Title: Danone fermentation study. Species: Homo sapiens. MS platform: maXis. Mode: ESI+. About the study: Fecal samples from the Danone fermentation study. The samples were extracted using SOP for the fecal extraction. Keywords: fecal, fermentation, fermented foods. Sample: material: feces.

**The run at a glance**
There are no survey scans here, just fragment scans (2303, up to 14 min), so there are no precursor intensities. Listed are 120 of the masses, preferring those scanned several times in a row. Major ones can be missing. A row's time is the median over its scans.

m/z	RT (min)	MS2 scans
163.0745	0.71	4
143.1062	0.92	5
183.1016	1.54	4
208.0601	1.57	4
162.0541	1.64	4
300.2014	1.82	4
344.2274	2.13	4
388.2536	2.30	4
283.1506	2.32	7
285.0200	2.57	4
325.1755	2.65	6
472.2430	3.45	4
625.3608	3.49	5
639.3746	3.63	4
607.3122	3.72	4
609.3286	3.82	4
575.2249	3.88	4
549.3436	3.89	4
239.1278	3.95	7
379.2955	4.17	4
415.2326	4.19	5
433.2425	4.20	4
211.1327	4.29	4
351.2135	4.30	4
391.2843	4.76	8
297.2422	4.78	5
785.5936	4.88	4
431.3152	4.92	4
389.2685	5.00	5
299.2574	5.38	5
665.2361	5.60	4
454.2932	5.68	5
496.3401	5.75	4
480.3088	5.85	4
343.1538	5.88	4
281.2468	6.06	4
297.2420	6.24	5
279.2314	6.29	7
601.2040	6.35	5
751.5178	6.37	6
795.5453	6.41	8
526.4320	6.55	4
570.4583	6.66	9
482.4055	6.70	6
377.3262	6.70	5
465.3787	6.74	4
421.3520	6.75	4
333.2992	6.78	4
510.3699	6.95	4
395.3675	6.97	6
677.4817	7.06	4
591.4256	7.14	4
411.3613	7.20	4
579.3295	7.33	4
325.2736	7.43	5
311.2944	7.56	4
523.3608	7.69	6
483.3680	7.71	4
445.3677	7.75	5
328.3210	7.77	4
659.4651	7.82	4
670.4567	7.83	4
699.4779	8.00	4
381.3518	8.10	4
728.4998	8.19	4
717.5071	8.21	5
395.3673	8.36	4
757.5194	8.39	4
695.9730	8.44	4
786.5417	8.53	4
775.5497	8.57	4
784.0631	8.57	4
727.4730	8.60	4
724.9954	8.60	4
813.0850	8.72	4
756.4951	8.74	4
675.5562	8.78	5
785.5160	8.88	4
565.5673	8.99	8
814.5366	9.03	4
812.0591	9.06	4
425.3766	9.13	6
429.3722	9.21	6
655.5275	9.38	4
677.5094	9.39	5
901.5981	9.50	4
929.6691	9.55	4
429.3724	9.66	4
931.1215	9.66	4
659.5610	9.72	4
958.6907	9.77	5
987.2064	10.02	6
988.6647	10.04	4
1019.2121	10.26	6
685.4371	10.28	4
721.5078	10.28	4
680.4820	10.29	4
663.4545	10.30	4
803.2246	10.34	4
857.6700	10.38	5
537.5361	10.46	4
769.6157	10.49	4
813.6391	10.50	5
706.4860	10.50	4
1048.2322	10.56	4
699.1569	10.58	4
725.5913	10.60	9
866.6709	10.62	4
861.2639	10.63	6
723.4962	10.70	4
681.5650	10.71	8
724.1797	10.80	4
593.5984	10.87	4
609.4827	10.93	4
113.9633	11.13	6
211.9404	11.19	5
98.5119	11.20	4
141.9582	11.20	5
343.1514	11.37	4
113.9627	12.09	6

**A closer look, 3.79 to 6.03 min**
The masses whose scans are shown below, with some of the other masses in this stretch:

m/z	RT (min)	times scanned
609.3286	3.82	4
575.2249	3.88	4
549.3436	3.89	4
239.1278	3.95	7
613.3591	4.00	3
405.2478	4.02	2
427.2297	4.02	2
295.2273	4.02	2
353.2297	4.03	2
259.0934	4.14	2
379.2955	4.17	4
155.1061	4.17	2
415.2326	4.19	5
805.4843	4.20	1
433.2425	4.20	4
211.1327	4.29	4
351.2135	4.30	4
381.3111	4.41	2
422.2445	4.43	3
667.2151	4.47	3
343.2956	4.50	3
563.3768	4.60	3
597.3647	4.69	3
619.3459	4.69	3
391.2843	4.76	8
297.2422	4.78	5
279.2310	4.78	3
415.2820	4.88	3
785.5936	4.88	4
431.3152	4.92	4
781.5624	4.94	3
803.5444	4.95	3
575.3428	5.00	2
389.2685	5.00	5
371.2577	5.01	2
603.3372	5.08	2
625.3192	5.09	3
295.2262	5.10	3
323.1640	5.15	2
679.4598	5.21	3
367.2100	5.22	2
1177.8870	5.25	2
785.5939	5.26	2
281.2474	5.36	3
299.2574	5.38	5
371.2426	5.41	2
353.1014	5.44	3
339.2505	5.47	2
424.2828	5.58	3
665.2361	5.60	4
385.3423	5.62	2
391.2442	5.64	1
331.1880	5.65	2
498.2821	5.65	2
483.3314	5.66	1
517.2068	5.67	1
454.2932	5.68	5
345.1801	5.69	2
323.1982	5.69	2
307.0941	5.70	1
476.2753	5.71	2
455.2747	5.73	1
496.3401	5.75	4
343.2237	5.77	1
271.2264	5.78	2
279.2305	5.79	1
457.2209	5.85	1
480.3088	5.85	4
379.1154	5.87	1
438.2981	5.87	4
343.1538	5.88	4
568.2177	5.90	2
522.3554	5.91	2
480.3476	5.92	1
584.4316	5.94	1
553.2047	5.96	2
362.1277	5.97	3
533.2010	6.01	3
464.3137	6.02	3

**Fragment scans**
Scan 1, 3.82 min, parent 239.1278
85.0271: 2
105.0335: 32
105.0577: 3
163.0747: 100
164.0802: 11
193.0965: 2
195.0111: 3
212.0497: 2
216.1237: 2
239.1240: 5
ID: Likely formula C13H18O4 ([M+H]+, ion C13H19O4+). This scan alone may not settle the call.
Candidates for C13H18O4 [M+H]+, with the chance of each: 1-(2-hydroxypropoxy)propan-2-yl benzoate, CC(O)COCC(C)OC(=O)c1ccccc1: 0.17; 1-(1-hydroxypropan-2-yloxy)propan-2-yl benzoate, CC(CO)OCC(C)OC(=O)c1ccccc1: 0.08; 2-(2-hydroxypropoxy)propyl benzoate, CC(O)COC(C)COC(=O)c1ccccc1: 0.08; 3-(3-hydroxypropoxy)propyl benzoate, O=C(OCCCOCCCO)c1ccccc1: 0.05; 2-(1-hydroxypropan-2-yloxy)propyl benzoate, CC(CO)OC(C)COC(=O)c1ccccc1: 0.04; not listed: 0.58
Assigned peaks: 105.0335: C7H5O+ (C6H14O3 lost); 163.0747: C10H11O2+ (C3H8O2 lost)

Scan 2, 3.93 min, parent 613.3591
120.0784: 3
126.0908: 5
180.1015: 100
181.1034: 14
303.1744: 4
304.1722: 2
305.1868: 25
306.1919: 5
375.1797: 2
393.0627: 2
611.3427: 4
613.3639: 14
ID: Ion formula probably C33H49N4O7+.
Assigned peaks: 126.0908: C7H12NO+; 180.1015: C10H14NO2+; 303.1744: C22H23O+; 613.3639: C33H49N4O7+ precursor

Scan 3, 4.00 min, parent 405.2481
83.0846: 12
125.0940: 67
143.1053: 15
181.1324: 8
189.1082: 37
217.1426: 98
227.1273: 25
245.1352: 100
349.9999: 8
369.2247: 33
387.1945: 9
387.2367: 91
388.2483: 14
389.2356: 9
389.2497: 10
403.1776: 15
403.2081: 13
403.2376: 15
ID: Composition C20H37O8+; not identified further. This scan alone may not settle the call.
Assigned peaks: 83.0846: C6H11+; 143.1053: C8H15O2+; 217.1426: C11H21O4+ (C9H16O4 lost); 227.1273: C12H19O4+ (C8H18O4 lost); 369.2247: C20H33O6+ (2 H2O lost); 387.2367: C20H35O7+ (H2O lost)

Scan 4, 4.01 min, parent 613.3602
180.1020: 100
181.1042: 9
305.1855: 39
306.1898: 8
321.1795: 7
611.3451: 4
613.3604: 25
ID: Likely formula C33H48N4O7 ([M+H]+, ion C33H49N4O7+).
Assigned peaks: 180.1020: C10H14NO2+; 305.1855: C17H25N2O3+; 321.1795: C17H25N2O4+; 613.3604: C33H49N4O7+ precursor

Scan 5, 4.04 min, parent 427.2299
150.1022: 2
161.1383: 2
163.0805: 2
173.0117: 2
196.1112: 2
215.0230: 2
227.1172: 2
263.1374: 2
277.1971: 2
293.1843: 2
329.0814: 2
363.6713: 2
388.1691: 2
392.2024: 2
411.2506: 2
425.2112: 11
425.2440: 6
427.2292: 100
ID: Composition C20H36NaO8+; not identified further. This ion alone may not settle the call.

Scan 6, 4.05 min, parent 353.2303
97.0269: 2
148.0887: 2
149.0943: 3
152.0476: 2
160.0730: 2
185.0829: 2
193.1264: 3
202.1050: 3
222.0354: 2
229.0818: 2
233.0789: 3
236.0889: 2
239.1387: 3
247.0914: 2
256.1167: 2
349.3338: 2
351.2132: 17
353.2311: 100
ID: Ion formula probably C20H33O5+. This scan alone may not settle the call.

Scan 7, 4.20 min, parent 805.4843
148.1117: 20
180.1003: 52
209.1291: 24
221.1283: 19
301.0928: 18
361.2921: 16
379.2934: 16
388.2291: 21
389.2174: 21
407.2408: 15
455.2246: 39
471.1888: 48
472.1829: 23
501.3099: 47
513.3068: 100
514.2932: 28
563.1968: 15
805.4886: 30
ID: Low-mass fragments fit 148.1117 C10H14N+.

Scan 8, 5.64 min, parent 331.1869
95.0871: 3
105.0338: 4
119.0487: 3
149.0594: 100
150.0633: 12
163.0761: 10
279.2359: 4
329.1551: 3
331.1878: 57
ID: Ion formula probably C18H28NaO4+. This scan alone may not settle the call.
Assigned peaks: 149.0594: C9H9O2+ (C9H19NaO2 lost); 331.1878: C18H28NaO4+ precursor

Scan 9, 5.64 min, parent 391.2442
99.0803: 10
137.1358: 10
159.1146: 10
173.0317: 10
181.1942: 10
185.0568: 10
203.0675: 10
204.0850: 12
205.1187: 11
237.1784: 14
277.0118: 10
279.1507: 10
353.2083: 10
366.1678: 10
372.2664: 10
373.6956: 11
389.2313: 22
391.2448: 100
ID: Ion formula probably C21H36NaO5+. This scan alone may not settle the call.

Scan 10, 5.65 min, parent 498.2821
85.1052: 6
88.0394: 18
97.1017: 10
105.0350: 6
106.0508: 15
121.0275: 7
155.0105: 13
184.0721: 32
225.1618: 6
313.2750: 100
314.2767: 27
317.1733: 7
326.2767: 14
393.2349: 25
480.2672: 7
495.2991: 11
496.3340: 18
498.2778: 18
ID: Likely the lipid LPS 16:0 (C22H44NO9P, [M+H]+).
Assigned peaks: 88.0394: C3H6NO2+; 97.1017: C7H13+; 121.0275: C7H5O2+; 155.0105: C3H8O5P+; 184.0721: C5H15NO4P+; 313.2750: C19H37O3+ (C3H8NO6P lost); 480.2672: C22H43NO8P+ (H2O lost); 498.2778: C22H45NO9P+ precursor

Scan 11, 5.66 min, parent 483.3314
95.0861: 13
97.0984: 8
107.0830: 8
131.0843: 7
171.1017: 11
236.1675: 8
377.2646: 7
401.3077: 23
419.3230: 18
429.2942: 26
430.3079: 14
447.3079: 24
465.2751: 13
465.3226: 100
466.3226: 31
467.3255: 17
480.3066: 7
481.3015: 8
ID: Ion formula probably C27H47O7+.
Assigned peaks: 95.0861: C7H11+; 131.0843: C10H11+; 171.1017: C9H15O3+; 377.2646: C23H37O4+ (C4H10O3 lost); 430.3079: C27H42O4+•; 447.3079: C27H43O5+ (2 H2O lost); 465.3226: C27H45O6+ (H2O lost)

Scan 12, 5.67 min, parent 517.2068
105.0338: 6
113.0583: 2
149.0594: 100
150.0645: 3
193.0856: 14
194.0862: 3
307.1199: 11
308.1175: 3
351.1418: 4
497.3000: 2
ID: Ion formula probably C27H33O10+. Class: Benzene and substituted derivatives.
Candidates for C27H32O10 [M+H]+, with the chance of each: O=C(CCCC(=O)OCCOCCOC(=O)c1ccccc1)OCCOCCOC(=O)c1ccccc1 (in silico): 0.15; CC(C)(C(=O)OCCOCCOC(=O)c1ccccc1)C(=O)OCCOCCOC(=O)c1ccccc1 (in silico): 0.03; not listed: 0.82
Assigned peaks: 105.0338: C7H5O+; 149.0594: C9H9O2+; 193.0856: C11H13O3+

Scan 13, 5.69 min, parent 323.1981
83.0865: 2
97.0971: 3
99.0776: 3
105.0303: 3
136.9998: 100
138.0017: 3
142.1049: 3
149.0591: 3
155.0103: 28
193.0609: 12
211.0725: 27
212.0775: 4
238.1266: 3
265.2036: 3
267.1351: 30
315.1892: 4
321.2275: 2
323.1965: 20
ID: Likely butyl 3-dibutoxyphosphorylpropanoate, CCCCOC(=O)CCP(=O)(OCCCC)OCCCC (C15H31O5P, [M+H]+). Class: Organic phosphonic acids and derivatives.
Candidates for C15H31O5P [M+H]+, with the chance of each: butyl 3-dibutoxyphosphorylpropanoate, CCCCOC(=O)CCP(=O)(OCCCC)OCCCC: 0.71; not listed: 0.29
Assigned peaks: 136.9998: C3H6O4P+ (C12H26O lost); 155.0103: C3H8O5P+ (C12H24 lost); 193.0609: C7H14O4P+ (C8H18O lost); 211.0725: C7H16O5P+ (C8H16 lost); 267.1351: C11H24O5P+ (C4H8 lost); 323.1965: C15H32O5P+ precursor

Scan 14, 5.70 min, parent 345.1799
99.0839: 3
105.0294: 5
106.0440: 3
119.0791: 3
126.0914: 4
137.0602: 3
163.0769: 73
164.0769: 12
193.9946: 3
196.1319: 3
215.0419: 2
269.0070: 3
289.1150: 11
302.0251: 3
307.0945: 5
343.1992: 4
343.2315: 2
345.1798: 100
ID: Appears at about the same time as scan 13, and together they fit one molecule, C15H31O5P, as [M+H]+ there and [M+Na]+ here. So this ion is probably C15H31NaO5P+.

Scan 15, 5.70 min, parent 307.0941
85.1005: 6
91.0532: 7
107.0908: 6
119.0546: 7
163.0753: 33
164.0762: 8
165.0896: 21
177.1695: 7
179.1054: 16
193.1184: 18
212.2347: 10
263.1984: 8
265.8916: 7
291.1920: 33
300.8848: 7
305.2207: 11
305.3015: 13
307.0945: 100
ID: Ion formula probably C17H16NaO4+. This scan alone may not settle the call.

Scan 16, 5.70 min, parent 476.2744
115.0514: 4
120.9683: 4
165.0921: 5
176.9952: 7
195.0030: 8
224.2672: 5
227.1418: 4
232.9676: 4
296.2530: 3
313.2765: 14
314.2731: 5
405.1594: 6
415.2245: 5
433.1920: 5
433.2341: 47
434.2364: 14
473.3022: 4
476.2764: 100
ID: Likely the lipid LPE 16:0 (C21H44NO7P, [M+Na]+).
Assigned peaks: 120.9683: C2H2O4P+; 195.0030: C3H9NaO6P+; 227.1418: C16H19O+; 296.2530: C16H35NNaO2+ (C5H9O5P lost); 433.2341: C19H39NaO7P+ (C2H5N lost); 476.2764: C21H44NNaO7P+ precursor

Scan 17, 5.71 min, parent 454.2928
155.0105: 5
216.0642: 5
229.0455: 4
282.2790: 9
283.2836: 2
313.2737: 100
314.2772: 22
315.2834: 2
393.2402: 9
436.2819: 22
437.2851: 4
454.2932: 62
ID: Appears at about the same time as scan 16, and the two masses fit one molecule, C21H44NO7P, as [M+Na]+ there and [M+H]+ here. Level 3: LPE 16:0 | C21H44NO7P | [M+H]+.
Assigned peaks: 155.0105: C3H8O5P+; 282.2790: C18H36NO+ (C3H9O6P lost); 313.2737: C19H37O3+ (C2H8NO4P lost); 393.2402: C19H38O6P+ (C2H7NO lost); 436.2819: C21H43NO6P+ (H2O lost); 454.2932: C21H45NO7P+ precursor

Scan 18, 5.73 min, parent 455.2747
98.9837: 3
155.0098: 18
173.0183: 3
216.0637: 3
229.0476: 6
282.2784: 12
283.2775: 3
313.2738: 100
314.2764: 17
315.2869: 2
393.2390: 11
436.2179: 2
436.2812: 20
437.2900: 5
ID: Likely formula C21H43O8P ([M+H]+, ion C21H44O8P+).
Assigned peaks: 155.0098: C3H8O5P+; 313.2738: C19H37O3+ (C2H7O5P lost); 393.2390: C19H38O6P+ (C2H6O2 lost)

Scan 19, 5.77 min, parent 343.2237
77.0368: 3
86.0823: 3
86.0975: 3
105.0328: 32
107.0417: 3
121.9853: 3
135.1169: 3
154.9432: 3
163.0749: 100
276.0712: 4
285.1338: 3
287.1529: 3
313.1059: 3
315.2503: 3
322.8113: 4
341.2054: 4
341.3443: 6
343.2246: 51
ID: Likely Grindelic acid, CC1=CCC2C(C)(C)CCCC2(C)C12CCC(C)(CC(=O)O)O2 (C20H32O3, [M+Na]+). This scan alone may not settle the call.
Candidates for C20H32O3 [M+Na]+, with the chance of each: Grindelic acid, CC1=CCC2C(C)(C)CCCC2(C)C12CCC(C)(CC(=O)O)O2: 0.76; not listed: 0.24
Assigned peaks: 105.0328: C7H5O+; 163.0749: C10H11O2+ (C10H21NaO lost); 343.2246: C20H32NaO3+ precursor

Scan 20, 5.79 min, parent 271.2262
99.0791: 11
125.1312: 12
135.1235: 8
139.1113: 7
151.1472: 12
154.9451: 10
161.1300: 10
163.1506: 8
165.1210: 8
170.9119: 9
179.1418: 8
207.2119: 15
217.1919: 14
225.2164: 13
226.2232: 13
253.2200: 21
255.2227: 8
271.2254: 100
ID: Ion formula probably C16H31O3+.

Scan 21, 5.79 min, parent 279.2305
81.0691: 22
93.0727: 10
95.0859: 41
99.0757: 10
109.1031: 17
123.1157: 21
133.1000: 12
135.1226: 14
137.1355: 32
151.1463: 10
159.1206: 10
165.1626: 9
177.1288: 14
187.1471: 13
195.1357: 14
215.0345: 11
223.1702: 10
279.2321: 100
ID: Composition C18H31O2+; not identified further.

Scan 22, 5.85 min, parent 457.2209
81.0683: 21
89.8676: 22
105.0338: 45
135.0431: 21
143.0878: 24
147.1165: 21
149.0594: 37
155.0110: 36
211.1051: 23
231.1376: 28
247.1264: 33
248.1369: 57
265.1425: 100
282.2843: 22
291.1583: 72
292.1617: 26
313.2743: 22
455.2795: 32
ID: Ion formula probably C26H33O7+.

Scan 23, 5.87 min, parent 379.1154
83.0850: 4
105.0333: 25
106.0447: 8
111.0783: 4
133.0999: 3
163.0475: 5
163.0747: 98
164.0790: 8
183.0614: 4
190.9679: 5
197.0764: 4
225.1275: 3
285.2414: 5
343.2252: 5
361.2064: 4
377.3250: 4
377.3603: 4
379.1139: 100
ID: Likely formula C20H20O6 ([M+Na]+, ion C20H20NaO6+).
Candidates for C20H20O6 [M+Na]+, with the chance of each: CC(COC(=O)C(C)OC(=O)c1ccccc1)OC(=O)c1ccccc1 (in silico): 0.06; CC(COC(=O)c1ccccc1)OC(=O)C(C)OC(=O)c1ccccc1 (in silico): 0.04; not listed: 0.90
Assigned peaks: 83.0850: C6H11+; 105.0333: C7H5O+; 111.0783: C5H12NaO+; 163.0747: C10H11O2+; 197.0764: C8H14NaO4+ (C12H6O2 lost); 379.1139: C20H20NaO6+ precursor

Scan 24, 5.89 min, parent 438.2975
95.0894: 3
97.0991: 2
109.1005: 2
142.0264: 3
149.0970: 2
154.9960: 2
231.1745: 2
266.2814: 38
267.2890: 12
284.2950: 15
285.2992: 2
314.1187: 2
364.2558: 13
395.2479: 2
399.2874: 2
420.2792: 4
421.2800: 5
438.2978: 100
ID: Composition C21H45NO6P+; not identified further.

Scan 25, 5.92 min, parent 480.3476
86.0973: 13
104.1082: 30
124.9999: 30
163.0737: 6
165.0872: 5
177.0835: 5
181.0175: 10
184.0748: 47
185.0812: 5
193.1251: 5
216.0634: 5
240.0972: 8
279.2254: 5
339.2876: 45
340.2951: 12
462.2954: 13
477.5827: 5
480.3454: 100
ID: Ion formula probably C24H51NO6P+. This scan alone may not settle the call.
Assigned peaks: 86.0973: C5H12N+; 124.9999: C2H6O4P+; 163.0737: C10H11O2+; 240.0972: C8H19NO5P+; 339.2876: C21H39O3+; 480.3454: C24H51NO6P+ precursor

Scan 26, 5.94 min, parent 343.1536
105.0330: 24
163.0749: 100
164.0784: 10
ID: [M+H]+ of C20H22O5; probably Di(propylene glycol) dibenzoate, CC(COCC(C)OC(=O)c1ccccc1)OC(=O)c1ccccc1 or a near isomer. Class: Benzene and substituted derivatives.
Candidates for C20H22O5 [M+H]+, with the chance of each: Di(propylene glycol) dibenzoate, CC(COCC(C)OC(=O)c1ccccc1)OC(=O)c1ccccc1: 0.34; 2-(2-benzoyloxypropoxy)propyl benzoate, CC(COC(=O)c1ccccc1)OCC(C)OC(=O)c1ccccc1: 0.11; 3-(3-benzoyloxypropoxy)propyl benzoate, O=C(OCCCOCCCOC(=O)c1ccccc1)c1ccccc1: 0.10; 2-(1-benzoyloxypropan-2-yloxy)propyl benzoate, CC(COC(=O)c1ccccc1)OC(C)COC(=O)c1ccccc1: 0.09; not listed: 0.36
Assigned peaks: 105.0330: C7H5O+; 163.0749: C10H11O2+ (C10H12O3 lost)

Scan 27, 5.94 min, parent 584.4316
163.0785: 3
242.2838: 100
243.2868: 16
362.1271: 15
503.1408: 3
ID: Tentative formulas, best first: C36H58NO5+, score 0.17.

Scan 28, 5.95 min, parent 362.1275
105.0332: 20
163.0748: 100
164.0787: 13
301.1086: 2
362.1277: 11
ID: Ion formula probably C22H21NO2P+. Possibly formed in the source.

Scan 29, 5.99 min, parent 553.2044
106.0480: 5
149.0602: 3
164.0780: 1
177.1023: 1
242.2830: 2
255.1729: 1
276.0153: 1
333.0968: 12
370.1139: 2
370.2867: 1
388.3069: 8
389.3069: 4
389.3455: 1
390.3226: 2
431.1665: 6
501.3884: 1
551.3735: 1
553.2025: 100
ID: Ion formula probably C28H34NaO10+. This scan alone may not settle the call.

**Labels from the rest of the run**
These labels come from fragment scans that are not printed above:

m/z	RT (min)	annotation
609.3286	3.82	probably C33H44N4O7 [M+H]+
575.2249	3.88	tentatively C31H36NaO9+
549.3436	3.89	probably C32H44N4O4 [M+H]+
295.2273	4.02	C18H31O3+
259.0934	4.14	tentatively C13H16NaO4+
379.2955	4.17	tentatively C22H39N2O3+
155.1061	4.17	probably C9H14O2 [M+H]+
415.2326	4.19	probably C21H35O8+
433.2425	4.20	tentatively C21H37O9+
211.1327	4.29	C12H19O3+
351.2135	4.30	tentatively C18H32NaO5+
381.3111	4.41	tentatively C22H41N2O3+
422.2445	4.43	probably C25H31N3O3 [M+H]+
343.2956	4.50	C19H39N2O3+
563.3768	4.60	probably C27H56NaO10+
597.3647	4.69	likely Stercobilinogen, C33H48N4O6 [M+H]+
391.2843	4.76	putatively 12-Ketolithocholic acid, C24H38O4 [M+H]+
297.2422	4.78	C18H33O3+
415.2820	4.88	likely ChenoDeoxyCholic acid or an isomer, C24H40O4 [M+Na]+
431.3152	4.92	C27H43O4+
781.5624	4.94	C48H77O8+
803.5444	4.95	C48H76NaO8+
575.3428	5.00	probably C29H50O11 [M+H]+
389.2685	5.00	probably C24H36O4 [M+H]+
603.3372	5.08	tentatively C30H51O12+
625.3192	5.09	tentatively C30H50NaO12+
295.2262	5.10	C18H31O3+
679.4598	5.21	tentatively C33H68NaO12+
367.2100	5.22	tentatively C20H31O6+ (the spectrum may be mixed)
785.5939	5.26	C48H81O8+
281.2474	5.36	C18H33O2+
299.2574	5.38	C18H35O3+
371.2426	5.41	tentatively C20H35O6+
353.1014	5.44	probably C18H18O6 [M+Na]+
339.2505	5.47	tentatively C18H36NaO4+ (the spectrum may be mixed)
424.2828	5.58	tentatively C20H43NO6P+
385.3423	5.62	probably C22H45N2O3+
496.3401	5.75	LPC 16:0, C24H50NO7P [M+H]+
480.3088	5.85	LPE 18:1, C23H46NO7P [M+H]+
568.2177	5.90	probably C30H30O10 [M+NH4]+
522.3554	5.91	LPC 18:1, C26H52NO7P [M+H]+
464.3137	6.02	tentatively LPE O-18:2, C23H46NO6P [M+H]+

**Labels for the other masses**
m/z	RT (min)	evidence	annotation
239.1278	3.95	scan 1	probably C13H18O4 [M+H]+
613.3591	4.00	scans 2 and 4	probably C33H48N4O7 [M+H]+
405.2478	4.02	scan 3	probably C20H37O8+
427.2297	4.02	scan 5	probably C20H36NaO8+
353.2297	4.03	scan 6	tentatively C20H33O5+
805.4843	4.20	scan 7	no label
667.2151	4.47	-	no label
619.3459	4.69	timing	probably [M+Na]+ of the molecule that gives 597.3647 (likely Stercobilinogen)
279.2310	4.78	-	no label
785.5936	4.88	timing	probably [2M+H]+ of the molecule that gives 415.2820 (likely ChenoDeoxyCholic acid or an isomer)
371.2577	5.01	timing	probably [M+H-H2O]+ of the molecule that gives 389.2685 (C24H36O4)
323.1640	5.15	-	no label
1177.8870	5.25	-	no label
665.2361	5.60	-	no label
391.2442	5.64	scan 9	tentatively C21H36NaO5+
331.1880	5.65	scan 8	tentatively C18H28NaO4+
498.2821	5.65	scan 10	likely LPS 16:0, C22H44NO9P [M+H]+
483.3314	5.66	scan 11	tentatively C27H47O7+
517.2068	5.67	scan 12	tentatively C27H33O10+
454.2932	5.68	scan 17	LPE 16:0, C21H44NO7P [M+H]+
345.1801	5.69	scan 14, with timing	probably [M+Na]+ of the molecule that gives 323.1982 (likely butyl 3-dibutoxyphosphorylpropanoate), usually a lab contaminant
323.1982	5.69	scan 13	likely butyl 3-dibutoxyphosphorylpropanoate, C15H31O5P [M+H]+, usually a lab contaminant
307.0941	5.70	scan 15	tentatively C17H16NaO4+
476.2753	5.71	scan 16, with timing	probably [M+Na]+ of the molecule that gives 454.2932 (LPE 16:0)
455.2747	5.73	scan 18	probably C21H43O8P [M+H]+
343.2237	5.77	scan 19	likely Grindelic acid, C20H32O3 [M+Na]+
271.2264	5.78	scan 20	tentatively C16H31O3+
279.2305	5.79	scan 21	probably C18H31O2+
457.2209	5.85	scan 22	tentatively C26H33O7+
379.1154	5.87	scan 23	probably C20H20O6 [M+Na]+
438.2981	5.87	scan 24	probably C21H45NO6P+
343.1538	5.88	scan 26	likely Di(propylene glycol) dibenzoate or an isomer, C20H22O5 [M+H]+, usually a lab contaminant
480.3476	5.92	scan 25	tentatively C24H51NO6P+
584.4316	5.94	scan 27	no label
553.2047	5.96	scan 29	tentatively C28H34NaO10+
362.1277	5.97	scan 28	tentatively C22H21NO2P+
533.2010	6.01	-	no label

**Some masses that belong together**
- At 4.69 min, 2 masses probably come from one molecule, likely Stercobilinogen (C33H48N4O6): 597.3647 [M+H]+ and 619.3459 [M+Na]+.
- At 4.88 min, 2 masses probably come from one molecule, likely ChenoDeoxyCholic acid or an isomer (C24H40O4): 415.2820 [M+Na]+ and 785.5936 [2M+H]+.
- At 5.00 min, 2 masses probably come from one molecule, C24H36O4: 389.2685 [M+H]+ and 371.2577 [M+H-H2O]+.
- At 5.68 min, 2 masses probably come from one molecule, LPE 16:0 (C21H44NO7P): 454.2932 [M+H]+ and 476.2753 [M+Na]+.
- At 5.69 min, 2 masses probably come from one molecule, likely butyl 3-dibutoxyphosphorylpropanoate (C15H31O5P), usually a lab contaminant: 323.1982 [M+H]+ and 345.1801 [M+Na]+.